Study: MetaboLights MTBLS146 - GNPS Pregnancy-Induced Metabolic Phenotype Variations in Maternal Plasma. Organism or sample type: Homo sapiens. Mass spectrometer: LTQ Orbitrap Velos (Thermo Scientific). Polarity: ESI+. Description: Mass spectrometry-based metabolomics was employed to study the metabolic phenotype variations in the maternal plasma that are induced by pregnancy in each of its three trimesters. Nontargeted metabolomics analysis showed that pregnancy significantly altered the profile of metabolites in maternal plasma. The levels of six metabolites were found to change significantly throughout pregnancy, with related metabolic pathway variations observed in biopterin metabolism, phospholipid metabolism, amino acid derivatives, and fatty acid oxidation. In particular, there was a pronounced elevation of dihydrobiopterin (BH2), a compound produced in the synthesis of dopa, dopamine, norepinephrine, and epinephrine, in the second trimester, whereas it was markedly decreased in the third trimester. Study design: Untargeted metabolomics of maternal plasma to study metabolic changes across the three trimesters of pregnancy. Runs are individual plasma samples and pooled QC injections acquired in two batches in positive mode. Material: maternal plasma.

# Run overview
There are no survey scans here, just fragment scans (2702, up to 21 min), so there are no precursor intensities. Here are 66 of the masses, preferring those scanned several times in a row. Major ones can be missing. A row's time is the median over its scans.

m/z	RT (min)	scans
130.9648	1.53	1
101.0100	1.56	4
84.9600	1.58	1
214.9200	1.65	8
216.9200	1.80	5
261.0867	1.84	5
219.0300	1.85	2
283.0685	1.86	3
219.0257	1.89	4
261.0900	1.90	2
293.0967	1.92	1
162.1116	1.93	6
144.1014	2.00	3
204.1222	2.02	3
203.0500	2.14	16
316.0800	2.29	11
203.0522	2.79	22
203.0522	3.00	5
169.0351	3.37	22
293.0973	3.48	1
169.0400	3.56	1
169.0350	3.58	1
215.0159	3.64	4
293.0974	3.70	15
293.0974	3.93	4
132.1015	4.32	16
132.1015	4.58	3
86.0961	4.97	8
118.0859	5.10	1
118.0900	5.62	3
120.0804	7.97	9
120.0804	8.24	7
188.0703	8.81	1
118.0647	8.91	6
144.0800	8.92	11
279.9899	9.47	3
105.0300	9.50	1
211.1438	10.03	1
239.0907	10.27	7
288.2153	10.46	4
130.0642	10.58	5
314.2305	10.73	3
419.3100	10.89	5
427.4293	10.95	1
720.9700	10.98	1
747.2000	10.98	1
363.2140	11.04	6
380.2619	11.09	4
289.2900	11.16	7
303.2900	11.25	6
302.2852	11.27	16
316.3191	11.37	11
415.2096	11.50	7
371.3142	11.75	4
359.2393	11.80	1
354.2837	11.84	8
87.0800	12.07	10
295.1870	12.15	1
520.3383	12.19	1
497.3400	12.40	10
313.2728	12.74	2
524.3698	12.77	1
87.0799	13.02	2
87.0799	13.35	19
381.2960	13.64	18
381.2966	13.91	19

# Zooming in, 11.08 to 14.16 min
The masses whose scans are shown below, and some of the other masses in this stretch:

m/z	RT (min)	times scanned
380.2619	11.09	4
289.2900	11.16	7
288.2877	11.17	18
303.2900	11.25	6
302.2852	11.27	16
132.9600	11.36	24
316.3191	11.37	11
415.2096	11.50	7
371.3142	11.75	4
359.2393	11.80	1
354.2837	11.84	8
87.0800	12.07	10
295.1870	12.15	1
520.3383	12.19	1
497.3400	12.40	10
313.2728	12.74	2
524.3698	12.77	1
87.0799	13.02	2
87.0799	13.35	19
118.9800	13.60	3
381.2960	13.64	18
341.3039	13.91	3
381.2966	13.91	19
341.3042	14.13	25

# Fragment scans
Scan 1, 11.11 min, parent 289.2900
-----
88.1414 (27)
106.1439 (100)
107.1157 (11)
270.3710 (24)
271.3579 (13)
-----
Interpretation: Ion formula probably C17H38NO2+. What was isolated is the M+1 isotope of that ion.

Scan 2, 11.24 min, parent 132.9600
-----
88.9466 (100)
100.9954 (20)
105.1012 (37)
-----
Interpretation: Reads as inorganic or metal-containing ion. This scan alone may not settle the call. (p = 0.78)

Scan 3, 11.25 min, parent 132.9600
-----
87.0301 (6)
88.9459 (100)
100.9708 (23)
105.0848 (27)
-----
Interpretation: Reads as inorganic or metal-containing ion. This scan alone may not settle the call. (p = 0.78)

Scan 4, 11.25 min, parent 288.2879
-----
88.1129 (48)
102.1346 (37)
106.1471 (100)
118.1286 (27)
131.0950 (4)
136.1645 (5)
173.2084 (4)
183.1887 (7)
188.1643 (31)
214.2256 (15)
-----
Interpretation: Ion formula probably C17H38NO2+. This scan alone may not settle the call. Some main peaks are unassigned, so the spectrum may be mixed.

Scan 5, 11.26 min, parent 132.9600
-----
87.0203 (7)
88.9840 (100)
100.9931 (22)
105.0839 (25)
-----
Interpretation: Reads as inorganic or metal-containing ion. This scan alone may not settle the call. (p = 0.78)

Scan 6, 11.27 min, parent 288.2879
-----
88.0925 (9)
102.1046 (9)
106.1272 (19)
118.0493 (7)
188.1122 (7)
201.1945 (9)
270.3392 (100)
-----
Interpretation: Ion formula probably C17H38NO2+. This scan alone may not settle the call. Some main peaks are unassigned, so the spectrum may be mixed.

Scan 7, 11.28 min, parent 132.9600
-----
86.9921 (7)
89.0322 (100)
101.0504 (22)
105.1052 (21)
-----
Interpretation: Reads as inorganic or metal-containing ion. This scan alone may not settle the call. (p = 0.78)

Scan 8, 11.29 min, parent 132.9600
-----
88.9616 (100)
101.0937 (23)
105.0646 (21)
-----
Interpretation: Reads as inorganic or metal-containing ion. This scan alone may not settle the call. (p = 0.78)

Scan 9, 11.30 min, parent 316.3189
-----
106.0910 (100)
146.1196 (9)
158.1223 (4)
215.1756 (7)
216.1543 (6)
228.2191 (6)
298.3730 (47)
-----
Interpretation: Ion formula probably C19H42NO2+. Some main peaks are unassigned, so the spectrum may be mixed.

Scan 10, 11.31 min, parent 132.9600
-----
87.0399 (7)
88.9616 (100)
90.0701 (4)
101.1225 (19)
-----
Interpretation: Reads as inorganic or metal-containing ion. This scan alone may not settle the call. (p = 0.78)

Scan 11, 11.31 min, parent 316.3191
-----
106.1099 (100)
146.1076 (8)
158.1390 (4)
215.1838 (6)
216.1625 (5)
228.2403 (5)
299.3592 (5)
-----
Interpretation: Ion formula probably C19H42NO2+. This scan alone may not settle the call. Some main peaks are unassigned, so the spectrum may be mixed.

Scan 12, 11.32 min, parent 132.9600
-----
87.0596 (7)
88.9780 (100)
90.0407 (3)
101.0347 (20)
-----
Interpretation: Reads as inorganic or metal-containing ion. This scan alone may not settle the call. (p = 0.78)

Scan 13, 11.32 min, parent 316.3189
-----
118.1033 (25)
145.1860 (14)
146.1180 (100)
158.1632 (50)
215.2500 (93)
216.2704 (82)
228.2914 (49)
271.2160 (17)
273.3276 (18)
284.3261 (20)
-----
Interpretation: Ion formula probably C19H42NO2+. This scan alone may not settle the call. Some main peaks are unassigned, so the spectrum may be mixed.

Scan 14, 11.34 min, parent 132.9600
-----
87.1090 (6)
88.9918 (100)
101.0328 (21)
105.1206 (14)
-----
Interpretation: Reads as inorganic or metal-containing ion. This scan alone may not settle the call. (p = 0.78)

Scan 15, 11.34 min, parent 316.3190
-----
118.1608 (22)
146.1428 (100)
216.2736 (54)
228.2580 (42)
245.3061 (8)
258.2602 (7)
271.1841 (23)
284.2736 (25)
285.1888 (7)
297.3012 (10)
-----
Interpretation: Ion formula probably C19H42NO2+. This scan alone may not settle the call. Some main peaks are unassigned, so the spectrum may be mixed.

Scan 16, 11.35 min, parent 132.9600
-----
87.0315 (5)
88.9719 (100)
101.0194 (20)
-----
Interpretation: Reads as inorganic or metal-containing ion. This scan alone may not settle the call. (p = 0.78)

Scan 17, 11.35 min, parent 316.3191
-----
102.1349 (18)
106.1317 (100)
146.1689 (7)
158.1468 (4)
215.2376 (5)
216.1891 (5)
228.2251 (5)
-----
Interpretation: Ion formula probably C19H42NO2+. This scan alone may not settle the call. Some main peaks are unassigned, so the spectrum may be mixed.

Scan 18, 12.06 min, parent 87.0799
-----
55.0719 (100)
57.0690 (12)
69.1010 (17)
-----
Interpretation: Ion formula probably C5H11O+. This scan alone may not settle the call. Some main peaks are unassigned, so the spectrum may be mixed.

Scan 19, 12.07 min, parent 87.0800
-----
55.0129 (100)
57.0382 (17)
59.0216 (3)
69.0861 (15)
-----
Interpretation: Ion formula probably C5H11O+. This scan alone may not settle the call. Some main peaks are unassigned, so the spectrum may be mixed.

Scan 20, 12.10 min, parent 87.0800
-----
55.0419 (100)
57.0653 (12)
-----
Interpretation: Ion formula probably C5H11O+. This scan alone may not settle the call. Some main peaks are unassigned, so the spectrum may be mixed.

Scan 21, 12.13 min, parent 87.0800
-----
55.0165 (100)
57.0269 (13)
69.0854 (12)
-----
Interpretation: Ion formula probably C5H11O+. This scan alone may not settle the call. Some main peaks are unassigned, so the spectrum may be mixed.

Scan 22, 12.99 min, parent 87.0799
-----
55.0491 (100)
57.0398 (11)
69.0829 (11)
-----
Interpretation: The ion is C5H11O+. This scan alone may not settle the call. Some main peaks are unassigned, so the spectrum may be mixed.

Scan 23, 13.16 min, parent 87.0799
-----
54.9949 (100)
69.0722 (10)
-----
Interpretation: The ion is C5H11O+. This scan alone may not settle the call. Some main peaks are unassigned, so the spectrum may be mixed.

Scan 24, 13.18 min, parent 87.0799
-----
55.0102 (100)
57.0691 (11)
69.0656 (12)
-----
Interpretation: Ion formula probably C5H11O+. This scan alone may not settle the call. Some main peaks are unassigned, so the spectrum may be mixed.

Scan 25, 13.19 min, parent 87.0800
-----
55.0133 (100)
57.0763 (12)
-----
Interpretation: Ion formula probably C5H11O+. This scan alone may not settle the call. Some main peaks are unassigned, so the spectrum may be mixed.

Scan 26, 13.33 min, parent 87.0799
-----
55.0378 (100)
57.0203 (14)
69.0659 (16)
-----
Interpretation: The ion is C5H11O+. This scan alone may not settle the call. Some main peaks are unassigned, so the spectrum may be mixed.

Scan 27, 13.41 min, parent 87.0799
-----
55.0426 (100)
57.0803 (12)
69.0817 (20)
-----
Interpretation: Ion formula probably C5H11O+. This scan alone may not settle the call. Some main peaks are unassigned, so the spectrum may be mixed.

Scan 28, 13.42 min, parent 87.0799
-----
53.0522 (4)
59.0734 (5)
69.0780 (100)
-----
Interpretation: Ion formula probably C5H11O+. This scan alone may not settle the call. Some main peaks are unassigned, so the spectrum may be mixed.

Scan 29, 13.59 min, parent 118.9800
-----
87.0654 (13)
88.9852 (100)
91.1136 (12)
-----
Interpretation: Reads as inorganic or metal-containing ion. This scan alone may not settle the call. (p = 0.78)

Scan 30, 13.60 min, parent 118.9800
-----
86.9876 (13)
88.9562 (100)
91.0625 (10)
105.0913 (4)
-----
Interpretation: Reads as inorganic or metal-containing ion. This scan alone may not settle the call. (p = 0.78)

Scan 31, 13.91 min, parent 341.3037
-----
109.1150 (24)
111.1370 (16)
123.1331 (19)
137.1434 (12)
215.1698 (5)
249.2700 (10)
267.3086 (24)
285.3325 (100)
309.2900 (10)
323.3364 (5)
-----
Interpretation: Ion formula probably C21H41O3+. This scan alone may not settle the call. Some main peaks are unassigned, so the spectrum may be mixed.

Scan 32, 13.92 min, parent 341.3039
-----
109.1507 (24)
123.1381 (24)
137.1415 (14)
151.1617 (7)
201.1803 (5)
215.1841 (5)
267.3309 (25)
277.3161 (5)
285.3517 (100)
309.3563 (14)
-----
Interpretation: Ion formula probably C21H41O3+. This scan alone may not settle the call. Some main peaks are unassigned, so the spectrum may be mixed.

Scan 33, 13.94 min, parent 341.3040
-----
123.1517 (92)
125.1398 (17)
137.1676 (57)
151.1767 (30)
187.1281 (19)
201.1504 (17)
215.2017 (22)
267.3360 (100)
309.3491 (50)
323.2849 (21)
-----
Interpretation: Ion formula probably C21H41O3+. This scan alone may not settle the call. Some main peaks are unassigned, so the spectrum may be mixed.

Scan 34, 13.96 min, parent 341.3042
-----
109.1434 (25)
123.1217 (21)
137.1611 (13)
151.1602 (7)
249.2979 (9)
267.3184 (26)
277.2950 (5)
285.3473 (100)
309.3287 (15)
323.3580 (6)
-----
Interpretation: Ion formula probably C21H41O3+. This scan alone may not settle the call. Some main peaks are unassigned, so the spectrum may be mixed.

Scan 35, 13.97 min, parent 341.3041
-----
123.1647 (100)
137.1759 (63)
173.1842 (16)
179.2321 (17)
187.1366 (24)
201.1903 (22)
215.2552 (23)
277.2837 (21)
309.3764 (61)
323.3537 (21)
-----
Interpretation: Ion formula probably C21H41O3+. This scan alone may not settle the call. Some main peaks are unassigned, so the spectrum may be mixed.

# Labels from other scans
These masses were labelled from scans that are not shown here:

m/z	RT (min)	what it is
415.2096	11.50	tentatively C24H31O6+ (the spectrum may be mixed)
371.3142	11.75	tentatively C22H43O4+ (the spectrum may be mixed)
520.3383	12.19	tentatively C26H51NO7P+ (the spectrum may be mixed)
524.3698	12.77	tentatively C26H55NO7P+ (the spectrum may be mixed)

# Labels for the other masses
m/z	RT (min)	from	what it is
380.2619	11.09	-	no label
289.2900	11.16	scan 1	perhaps an isotope peak of C17H38NO2+
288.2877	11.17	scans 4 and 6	tentatively C17H38NO2+ (the spectrum may be mixed)
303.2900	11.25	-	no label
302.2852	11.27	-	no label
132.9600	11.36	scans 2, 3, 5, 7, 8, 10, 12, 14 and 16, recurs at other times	probably an inorganic or metal-containing ion (perhaps background, or a peak's tail)
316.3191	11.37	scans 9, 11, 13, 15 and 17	tentatively C19H42NO2+ (the spectrum may be mixed)
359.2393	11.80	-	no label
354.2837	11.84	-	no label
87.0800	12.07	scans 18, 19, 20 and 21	tentatively C5H11O+ (the spectrum may be mixed)
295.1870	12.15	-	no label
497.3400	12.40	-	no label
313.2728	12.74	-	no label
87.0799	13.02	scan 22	probably C5H11O+ (the spectrum may be mixed)
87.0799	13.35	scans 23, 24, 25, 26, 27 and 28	probably C5H11O+ (the spectrum may be mixed)
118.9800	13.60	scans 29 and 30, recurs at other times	probably an inorganic or metal-containing ion (perhaps background, or a peak's tail)
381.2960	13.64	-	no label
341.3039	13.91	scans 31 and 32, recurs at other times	tentatively C21H41O3+ (the spectrum may be mixed) (perhaps background, or a peak's tail)
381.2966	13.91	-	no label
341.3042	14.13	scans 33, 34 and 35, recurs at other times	tentatively C21H41O3+ (the spectrum may be mixed) (perhaps background, or a peak's tail)